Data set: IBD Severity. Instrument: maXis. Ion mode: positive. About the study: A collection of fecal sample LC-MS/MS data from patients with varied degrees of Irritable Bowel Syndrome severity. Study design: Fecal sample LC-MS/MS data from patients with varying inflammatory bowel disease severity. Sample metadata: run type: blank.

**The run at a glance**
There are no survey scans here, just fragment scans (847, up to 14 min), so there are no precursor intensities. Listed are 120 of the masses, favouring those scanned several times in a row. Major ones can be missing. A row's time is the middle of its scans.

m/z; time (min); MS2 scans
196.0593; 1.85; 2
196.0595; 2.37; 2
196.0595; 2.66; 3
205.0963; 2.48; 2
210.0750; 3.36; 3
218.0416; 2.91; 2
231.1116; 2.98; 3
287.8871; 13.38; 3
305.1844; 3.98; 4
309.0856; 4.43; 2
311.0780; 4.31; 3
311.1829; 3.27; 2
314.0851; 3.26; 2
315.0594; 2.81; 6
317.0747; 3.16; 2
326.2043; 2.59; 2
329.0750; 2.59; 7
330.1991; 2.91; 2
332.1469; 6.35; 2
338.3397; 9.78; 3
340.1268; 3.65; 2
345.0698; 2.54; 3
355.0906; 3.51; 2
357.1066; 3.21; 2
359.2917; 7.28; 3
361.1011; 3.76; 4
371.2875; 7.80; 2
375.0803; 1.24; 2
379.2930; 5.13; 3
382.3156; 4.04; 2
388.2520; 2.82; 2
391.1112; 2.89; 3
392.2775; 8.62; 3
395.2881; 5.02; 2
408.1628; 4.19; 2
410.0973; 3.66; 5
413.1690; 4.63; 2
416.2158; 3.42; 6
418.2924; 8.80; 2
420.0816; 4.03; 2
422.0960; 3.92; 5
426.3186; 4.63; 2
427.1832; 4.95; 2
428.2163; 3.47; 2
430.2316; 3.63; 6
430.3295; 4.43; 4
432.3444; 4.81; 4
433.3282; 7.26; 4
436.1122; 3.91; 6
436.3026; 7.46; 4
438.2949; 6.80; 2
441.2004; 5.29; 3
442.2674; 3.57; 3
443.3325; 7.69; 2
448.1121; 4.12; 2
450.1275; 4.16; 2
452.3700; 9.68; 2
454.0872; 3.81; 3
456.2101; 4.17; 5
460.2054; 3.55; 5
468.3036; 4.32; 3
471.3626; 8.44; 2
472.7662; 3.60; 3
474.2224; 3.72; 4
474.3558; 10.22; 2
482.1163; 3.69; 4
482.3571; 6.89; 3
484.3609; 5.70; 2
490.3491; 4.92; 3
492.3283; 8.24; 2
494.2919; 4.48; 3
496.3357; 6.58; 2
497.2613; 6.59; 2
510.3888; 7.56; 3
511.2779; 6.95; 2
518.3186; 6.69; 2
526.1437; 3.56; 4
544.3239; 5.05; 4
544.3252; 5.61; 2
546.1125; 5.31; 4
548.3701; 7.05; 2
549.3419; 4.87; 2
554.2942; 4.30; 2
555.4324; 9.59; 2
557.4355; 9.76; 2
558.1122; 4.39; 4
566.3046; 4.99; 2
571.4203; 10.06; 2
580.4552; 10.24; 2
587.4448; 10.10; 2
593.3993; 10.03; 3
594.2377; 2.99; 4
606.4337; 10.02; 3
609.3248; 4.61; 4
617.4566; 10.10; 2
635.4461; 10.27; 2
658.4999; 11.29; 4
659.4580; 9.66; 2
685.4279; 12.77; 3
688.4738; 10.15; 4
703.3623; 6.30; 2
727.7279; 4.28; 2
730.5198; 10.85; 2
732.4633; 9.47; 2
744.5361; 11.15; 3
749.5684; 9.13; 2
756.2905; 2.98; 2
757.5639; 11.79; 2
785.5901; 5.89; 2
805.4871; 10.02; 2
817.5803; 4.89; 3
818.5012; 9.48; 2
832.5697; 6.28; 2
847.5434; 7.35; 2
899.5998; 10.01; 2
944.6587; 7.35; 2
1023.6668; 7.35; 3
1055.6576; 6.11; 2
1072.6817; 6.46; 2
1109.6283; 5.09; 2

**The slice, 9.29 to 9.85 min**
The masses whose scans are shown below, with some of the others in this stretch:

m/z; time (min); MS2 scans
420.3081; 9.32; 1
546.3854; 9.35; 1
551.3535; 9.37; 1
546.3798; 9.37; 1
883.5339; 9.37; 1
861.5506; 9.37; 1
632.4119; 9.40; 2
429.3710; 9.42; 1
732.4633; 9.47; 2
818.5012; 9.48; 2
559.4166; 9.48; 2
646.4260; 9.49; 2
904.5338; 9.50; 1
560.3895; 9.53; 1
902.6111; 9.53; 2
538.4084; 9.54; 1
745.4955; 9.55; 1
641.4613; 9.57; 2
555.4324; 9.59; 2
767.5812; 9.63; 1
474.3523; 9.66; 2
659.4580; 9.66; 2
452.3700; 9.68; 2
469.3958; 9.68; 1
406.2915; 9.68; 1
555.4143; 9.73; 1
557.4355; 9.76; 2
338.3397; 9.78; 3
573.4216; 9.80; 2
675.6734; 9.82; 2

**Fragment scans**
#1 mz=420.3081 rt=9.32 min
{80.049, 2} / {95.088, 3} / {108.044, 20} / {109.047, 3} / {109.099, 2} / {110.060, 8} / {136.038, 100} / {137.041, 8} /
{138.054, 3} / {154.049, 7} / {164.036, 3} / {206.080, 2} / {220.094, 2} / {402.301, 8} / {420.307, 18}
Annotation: Ion formula C25H42NO4+; adduct and structure open. Confidence 1.00. Class: Benzene and substituted derivatives.
Annotated peaks:
  m/z 108.044 C6H6NO+
  m/z 110.060 C6H8NO+
  m/z 136.038 C7H6NO2+
  m/z 154.049 C7H8NO3+
  m/z 402.301 C25H40NO3+ (loss of H2O)
  m/z 420.307 C25H42NO4+ (precursor)

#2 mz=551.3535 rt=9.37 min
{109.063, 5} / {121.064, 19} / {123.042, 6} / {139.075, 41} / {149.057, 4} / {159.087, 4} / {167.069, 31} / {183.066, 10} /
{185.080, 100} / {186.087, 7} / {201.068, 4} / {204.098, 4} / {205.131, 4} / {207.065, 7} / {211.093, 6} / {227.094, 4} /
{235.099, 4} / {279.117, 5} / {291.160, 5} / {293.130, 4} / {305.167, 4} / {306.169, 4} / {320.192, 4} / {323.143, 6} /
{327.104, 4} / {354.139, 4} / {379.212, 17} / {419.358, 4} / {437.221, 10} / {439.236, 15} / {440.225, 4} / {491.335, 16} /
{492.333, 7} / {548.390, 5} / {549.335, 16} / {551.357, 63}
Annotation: Likely formula C29H52O8 ([M+Na]+, ion C29H52NaO8+). Confidence 0.81.
Annotated peaks:
  m/z 109.063 C5H10NaO+
  m/z 121.064 C8H9O+
  m/z 139.075 C8H11O2+
  m/z 167.069 C9H11O3+
  m/z 185.080 C9H13O4+
  m/z 207.065 C11H11O4+
  m/z 211.093 C9H16NaO4+
  m/z 291.160 C17H23O4+
  m/z 551.357 C29H52NaO8+ (precursor)

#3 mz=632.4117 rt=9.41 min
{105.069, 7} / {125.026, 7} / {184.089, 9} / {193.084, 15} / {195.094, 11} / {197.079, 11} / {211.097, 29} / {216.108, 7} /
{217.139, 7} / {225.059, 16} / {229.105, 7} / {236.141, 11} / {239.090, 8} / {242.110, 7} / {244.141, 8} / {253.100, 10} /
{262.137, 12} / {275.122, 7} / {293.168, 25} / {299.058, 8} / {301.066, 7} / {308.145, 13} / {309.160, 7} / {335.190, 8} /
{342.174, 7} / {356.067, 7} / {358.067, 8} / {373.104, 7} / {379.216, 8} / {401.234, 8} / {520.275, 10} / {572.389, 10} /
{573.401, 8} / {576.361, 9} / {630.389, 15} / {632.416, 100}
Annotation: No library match. No formula scored well. Losses from the precursor: C2H4O2 to 572.389.

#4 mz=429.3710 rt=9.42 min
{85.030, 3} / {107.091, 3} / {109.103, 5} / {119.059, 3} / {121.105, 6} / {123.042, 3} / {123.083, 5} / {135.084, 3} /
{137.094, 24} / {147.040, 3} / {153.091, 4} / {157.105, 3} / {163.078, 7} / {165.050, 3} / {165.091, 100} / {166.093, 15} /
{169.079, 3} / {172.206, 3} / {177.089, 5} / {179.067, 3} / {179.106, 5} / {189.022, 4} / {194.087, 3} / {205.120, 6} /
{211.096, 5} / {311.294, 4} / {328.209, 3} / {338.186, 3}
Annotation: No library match. Ranked ion formulas (unconfirmed): C29H49O2+ 0.73. If C29H49O2+: assigned ions: 311.294 C20H39O2+, 205.120 C13H17O2+, 179.106 C11H15O2+, 165.091 C10H13O2+, 153.091 C9H13O2+, 137.094 C9H13O+.

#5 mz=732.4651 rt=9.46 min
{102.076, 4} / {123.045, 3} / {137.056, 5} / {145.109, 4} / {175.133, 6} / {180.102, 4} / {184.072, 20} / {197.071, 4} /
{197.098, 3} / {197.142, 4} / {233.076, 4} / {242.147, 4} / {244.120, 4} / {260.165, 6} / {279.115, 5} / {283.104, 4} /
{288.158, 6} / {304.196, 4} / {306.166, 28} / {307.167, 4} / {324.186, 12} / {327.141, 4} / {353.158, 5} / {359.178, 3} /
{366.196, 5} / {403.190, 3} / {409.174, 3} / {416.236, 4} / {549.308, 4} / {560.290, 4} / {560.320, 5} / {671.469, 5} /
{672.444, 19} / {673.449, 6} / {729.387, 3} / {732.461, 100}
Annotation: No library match. No formula scored well. Losses from the precursor: C2H4O2 to 672.444. Low-mass fragments fit 123.045 C7H7O2+.

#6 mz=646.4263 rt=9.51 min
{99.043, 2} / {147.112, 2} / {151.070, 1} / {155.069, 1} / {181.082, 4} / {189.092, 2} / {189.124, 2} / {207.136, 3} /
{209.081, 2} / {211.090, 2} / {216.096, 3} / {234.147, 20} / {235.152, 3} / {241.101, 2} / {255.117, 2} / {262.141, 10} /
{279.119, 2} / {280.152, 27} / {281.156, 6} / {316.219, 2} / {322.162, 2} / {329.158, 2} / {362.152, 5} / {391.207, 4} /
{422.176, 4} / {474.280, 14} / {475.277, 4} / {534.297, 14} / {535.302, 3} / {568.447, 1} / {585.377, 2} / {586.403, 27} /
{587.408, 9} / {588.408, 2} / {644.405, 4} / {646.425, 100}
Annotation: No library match. No formula scored well. Losses from the precursor: C2H4O2 to 586.403. Low-mass fragments fit 147.112 C6H15N2O2+.

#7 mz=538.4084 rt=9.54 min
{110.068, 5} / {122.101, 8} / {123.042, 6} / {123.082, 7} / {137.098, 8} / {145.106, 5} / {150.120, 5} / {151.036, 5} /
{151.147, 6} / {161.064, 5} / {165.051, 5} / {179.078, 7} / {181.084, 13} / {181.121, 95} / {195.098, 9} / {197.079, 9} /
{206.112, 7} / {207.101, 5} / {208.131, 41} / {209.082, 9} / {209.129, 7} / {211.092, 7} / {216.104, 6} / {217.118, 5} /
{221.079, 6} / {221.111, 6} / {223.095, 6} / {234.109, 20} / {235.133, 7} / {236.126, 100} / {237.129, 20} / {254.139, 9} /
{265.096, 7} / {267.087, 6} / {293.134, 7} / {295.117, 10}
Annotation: Best ion formula, uncertain: C31H56NO6+. Confidence 0.54.
Annotated peaks:
  m/z 151.147 C11H19+
  m/z 181.084 C10H13O3+
  m/z 181.121 C11H17O2+
  m/z 197.079 C10H13O4+
  m/z 207.101 C12H15O3+
  m/z 208.131 C12H18NO2+
  m/z 221.079 C12H13O4+
  m/z 223.095 C12H15O4+
  m/z 235.133 C14H19O3+
  m/z 236.126 C13H18NO3+
  m/z 254.139 C13H20NO4+
  m/z 267.087 C13H15O6+
  m/z 295.117 C15H19O6+

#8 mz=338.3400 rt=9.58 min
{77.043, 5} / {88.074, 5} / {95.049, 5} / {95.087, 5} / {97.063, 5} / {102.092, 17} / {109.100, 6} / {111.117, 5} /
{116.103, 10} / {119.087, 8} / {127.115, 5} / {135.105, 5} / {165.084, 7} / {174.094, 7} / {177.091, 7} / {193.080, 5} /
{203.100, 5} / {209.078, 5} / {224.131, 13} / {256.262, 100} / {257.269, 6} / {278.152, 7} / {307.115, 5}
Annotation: Likely formula C22H43NO ([M+H]+, ion C22H44NO+). Confidence 0.71.
Annotated peaks:
  m/z 95.049 C6H7O+
  m/z 109.100 C8H13+
  m/z 111.117 C8H15+
  m/z 256.262 C16H34NO+ (loss of C6H10)

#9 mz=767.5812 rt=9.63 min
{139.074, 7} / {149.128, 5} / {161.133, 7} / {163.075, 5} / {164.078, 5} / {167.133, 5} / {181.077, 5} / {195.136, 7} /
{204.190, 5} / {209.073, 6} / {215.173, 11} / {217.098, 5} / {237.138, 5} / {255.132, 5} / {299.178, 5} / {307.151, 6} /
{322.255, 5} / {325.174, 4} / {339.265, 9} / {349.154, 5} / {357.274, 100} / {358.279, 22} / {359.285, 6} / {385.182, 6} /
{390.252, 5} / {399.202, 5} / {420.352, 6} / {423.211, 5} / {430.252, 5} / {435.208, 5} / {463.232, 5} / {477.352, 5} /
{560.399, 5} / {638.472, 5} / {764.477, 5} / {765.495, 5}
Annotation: Ion formula C48H79O7+; adduct and structure open. This scan alone may not settle the call. Much of the strong signal is not assigned to this ion.

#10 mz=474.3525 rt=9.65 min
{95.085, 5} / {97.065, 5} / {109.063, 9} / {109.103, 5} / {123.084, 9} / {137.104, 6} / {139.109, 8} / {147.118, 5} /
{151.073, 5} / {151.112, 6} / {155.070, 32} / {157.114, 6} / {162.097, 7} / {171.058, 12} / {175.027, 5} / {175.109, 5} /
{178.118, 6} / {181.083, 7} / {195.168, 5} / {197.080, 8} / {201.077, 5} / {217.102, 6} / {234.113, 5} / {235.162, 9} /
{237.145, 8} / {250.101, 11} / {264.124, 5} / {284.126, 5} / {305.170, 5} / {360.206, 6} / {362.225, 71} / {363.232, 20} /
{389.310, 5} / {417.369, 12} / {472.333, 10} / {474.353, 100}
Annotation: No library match. No formula scored well. Low-mass fragments fit 151.112 C10H15O+, 95.085 C7H11+.

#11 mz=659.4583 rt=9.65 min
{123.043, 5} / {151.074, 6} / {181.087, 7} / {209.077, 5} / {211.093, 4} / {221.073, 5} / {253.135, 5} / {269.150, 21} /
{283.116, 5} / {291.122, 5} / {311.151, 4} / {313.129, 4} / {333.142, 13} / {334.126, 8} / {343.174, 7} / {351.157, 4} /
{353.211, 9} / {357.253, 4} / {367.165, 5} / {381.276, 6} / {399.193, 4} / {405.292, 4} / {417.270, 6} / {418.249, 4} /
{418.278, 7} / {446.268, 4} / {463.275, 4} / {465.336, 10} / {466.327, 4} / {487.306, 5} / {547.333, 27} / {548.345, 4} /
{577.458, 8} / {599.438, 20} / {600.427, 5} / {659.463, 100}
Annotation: Best ion formula, uncertain: C36H64N2NaO7+. This spectrum alone may not be enough to confirm it. Confidence 0.54.
Annotated peaks:
  m/z 123.043 C7H7O2+
  m/z 151.074 C9H11O2+
  m/z 181.087 C13H11N+•
  m/z 211.093 C9H16NaO4+
  m/z 221.073 C5H14N2NaO6+
  m/z 291.122 C16H19O5+
  m/z 353.211 C23H29O3+
  m/z 405.292 C20H41N2O6+
  m/z 417.270 C22H38N2NaO4+
  m/z 466.327 C28H45NNaO3+
  m/z 547.333 C28H48N2NaO7+
  m/z 577.458 C34H61N2O5+ (loss of C2H3NaO2)
  m/z 599.438 C34H60N2NaO5+ (loss of C2H4O2)
  m/z 600.427 C36H58NO6+
  m/z 659.463 C36H64N2NaO7+ (precursor)

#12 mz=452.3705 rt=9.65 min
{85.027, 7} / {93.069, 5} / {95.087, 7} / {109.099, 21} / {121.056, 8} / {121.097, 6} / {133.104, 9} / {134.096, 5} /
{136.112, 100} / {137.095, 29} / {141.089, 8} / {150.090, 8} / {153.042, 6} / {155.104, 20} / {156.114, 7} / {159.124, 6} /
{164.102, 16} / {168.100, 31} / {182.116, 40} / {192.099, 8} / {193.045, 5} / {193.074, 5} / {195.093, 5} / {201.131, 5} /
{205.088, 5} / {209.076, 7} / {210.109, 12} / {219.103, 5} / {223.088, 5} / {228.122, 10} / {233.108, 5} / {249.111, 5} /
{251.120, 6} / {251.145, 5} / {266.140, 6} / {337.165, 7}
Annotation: Best ion formula, uncertain: C27H50NO4+. Confidence 0.55.
Annotated peaks:
  m/z 85.027 C4H5O2+
  m/z 93.069 C7H9+
  m/z 134.096 C9H12N+
  m/z 136.112 C9H14N+
  m/z 137.095 C9H13O+
  m/z 150.090 C9H12NO+
  m/z 168.100 C9H14NO2+
  m/z 182.116 C10H16NO2+
  m/z 228.122 C11H18NO4+

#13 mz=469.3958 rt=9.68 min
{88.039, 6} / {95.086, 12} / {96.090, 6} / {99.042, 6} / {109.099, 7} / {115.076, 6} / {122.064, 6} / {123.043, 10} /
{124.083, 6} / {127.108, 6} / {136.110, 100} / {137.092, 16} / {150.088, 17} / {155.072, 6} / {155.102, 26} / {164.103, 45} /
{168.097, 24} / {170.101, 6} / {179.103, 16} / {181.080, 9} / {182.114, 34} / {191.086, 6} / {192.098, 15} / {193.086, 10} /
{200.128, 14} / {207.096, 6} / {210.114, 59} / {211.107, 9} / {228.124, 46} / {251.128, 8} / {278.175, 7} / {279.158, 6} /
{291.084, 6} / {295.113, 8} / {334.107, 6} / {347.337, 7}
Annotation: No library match. Ranked ion formulas (unconfirmed): C27H53N2O4+ 0.18. Low-mass fragments fit 95.086 C7H11+, 88.039 C3H6NO2+.

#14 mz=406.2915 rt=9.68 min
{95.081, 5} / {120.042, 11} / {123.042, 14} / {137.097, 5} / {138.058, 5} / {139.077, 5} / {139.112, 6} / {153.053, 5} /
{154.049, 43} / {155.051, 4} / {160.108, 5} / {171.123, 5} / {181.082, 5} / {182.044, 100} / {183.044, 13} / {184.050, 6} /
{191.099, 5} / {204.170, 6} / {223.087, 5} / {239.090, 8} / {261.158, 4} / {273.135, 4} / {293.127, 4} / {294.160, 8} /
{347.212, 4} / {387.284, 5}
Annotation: Best ion formula, uncertain: C24H40NO4+. Confidence 0.53.
Annotated peaks:
  m/z 139.112 C9H15O+
  m/z 153.053 C8H9O3+
  m/z 154.049 C7H8NO3+
  m/z 182.044 C8H8NO4+

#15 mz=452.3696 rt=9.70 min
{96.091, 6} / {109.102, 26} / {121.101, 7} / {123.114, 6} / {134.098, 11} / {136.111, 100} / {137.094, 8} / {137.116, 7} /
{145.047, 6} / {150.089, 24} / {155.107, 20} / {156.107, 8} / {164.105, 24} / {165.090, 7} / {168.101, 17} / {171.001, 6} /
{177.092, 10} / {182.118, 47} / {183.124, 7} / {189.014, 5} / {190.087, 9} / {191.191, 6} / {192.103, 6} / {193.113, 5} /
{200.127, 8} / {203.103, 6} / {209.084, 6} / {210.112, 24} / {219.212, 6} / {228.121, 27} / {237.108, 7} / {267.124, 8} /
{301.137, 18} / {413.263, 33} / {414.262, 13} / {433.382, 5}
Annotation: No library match. No formula scored well. Low-mass fragments fit 155.107 C9H15O2+, 136.111 C9H14N+, 121.101 C9H13+.

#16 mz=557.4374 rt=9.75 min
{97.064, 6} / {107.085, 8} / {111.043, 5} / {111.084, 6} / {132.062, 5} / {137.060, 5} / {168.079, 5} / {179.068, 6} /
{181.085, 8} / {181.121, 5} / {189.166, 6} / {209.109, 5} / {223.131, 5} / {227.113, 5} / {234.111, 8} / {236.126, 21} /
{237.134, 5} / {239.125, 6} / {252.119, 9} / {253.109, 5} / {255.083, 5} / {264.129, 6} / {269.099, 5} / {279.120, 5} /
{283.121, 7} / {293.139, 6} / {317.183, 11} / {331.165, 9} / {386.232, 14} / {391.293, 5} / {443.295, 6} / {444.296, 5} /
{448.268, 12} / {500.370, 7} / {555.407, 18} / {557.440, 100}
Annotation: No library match. No formula scored well. Low-mass fragments fit 137.060 C8H9O2+, 107.085 C8H11+.

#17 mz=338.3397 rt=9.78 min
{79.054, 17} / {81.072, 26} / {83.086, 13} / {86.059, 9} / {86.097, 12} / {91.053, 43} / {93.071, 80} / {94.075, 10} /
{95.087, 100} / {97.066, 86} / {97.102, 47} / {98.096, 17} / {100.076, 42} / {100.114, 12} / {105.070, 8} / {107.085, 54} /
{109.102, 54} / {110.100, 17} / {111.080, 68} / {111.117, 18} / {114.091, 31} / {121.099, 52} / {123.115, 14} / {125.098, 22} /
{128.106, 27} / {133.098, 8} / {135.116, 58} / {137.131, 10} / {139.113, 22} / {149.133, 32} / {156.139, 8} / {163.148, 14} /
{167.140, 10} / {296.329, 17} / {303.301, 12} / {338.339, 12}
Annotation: Likely the lipid FA 22:1 amide (C22H43NO, [M+H]+). Confidence 0.76.
Annotated peaks:
  m/z 79.054 C6H7+
  m/z 83.086 C6H11+
  m/z 86.059 C4H8NO+
  m/z 86.097 C5H12N+
  m/z 91.053 C7H7+
  m/z 93.071 C7H9+
  m/z 97.102 C7H13+
  m/z 98.096 C6H12N+
  m/z 100.076 C5H10NO+
  m/z 105.070 C8H9+
  m/z 107.085 C8H11+
  m/z 109.102 C8H13+
  m/z 111.080 C7H11O+
  m/z 111.117 C8H15+
  m/z 114.091 C6H12NO+
  m/z 128.106 C7H14NO+
  m/z 135.116 C10H15+
  m/z 137.131 C10H17+
  m/z 149.133 C11H17+
  m/z 156.139 C9H18NO+
  m/z 163.148 C12H19+
  m/z 296.329 C20H42N+ (loss of C2H2O)
  m/z 338.339 C22H44NO+ (precursor)

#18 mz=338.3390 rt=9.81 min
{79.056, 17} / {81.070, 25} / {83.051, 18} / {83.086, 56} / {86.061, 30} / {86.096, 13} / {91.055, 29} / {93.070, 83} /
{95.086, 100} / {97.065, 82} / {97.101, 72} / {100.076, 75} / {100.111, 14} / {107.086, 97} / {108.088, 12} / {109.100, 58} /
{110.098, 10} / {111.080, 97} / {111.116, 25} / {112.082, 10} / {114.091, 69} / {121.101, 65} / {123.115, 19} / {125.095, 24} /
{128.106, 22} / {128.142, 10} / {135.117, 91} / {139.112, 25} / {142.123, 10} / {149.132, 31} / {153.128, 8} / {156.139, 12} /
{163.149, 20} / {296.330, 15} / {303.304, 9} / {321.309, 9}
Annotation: Level 3: C22H43NO | [M+H]+ | FA 22:1 amide or isomer. Belongs to fatty acid amide.
Annotated peaks:
  m/z 95.086 C7H11+
  m/z 97.101 C7H13+
  m/z 100.076 C5H10NO+
  m/z 107.086 C8H11+
  m/z 109.100 C8H13+
  m/z 111.080 C7H11O+
  m/z 114.091 C6H12NO+
  m/z 121.101 C9H13+
  m/z 123.115 C9H15+
  m/z 125.095 C8H13O+
  m/z 128.106 C7H14NO+
  m/z 135.117 C10H15+
  m/z 139.112 C9H15O+
  m/z 149.132 C11H17+
  m/z 163.149 C12H19+
  m/z 296.330 C20H42N+ (loss of C2H2O)

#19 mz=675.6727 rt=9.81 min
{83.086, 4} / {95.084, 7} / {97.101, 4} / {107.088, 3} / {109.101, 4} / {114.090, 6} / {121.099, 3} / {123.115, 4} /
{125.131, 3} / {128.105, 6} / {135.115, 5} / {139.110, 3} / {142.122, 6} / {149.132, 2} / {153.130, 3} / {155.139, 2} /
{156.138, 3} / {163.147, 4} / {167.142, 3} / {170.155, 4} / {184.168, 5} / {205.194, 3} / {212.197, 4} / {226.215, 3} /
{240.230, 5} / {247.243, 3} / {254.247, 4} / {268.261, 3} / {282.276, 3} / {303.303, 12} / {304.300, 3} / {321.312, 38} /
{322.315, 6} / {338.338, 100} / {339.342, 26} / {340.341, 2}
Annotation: Appears at about the same time as scan 17, and the two masses fit one molecule, C22H43NO, as [M+H]+ there and [2M+H]+ here. The ion is then C44H87N2O2+.
Annotated peaks:
  m/z 95.084 C7H11+
  m/z 97.101 C7H13+
  m/z 109.101 C8H13+
  m/z 114.090 C6H12NO+
  m/z 128.105 C7H14NO+
  m/z 135.115 C10H15+
  m/z 142.122 C8H16NO+
  m/z 184.168 C11H22NO+
  m/z 240.230 C15H30NO+
  m/z 254.247 C16H32NO+
  m/z 303.303 C22H39+
  m/z 321.312 C22H41O+
  m/z 338.338 C22H44NO+

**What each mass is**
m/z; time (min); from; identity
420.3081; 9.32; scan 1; C25H42NO4+
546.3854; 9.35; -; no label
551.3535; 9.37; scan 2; probably C29H52O8 [M+Na]+
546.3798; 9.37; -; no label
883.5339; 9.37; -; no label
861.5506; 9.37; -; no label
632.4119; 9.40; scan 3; no label
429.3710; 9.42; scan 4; no label
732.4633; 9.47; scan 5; no label
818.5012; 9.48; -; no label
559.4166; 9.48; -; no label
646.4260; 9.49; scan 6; no label
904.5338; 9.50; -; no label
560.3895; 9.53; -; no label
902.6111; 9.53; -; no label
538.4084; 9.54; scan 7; tentatively C31H56NO6+
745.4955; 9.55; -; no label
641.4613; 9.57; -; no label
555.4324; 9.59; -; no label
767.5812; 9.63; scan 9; probably C48H79O7+ (the spectrum may be mixed)
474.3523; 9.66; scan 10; no label
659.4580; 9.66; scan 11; tentatively C36H64N2NaO7+
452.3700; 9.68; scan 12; tentatively C27H50NO4+
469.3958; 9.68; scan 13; no label
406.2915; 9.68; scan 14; tentatively C24H40NO4+
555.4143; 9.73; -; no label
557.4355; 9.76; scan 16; no label
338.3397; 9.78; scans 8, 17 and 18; likely FA 22:1 amide, C22H43NO [M+H]+, usually a lab contaminant
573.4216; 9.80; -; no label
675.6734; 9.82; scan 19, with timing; probably [2M+H]+ of the molecule that gives 338.3397 (likely FA 22:1 amide), usually a lab contaminant

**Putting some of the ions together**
- At 9.78 min, 2 masses probably come from one molecule, likely FA 22:1 amide (C22H43NO), usually a lab contaminant: 338.3397 [M+H]+ and 675.6734 [2M+H]+.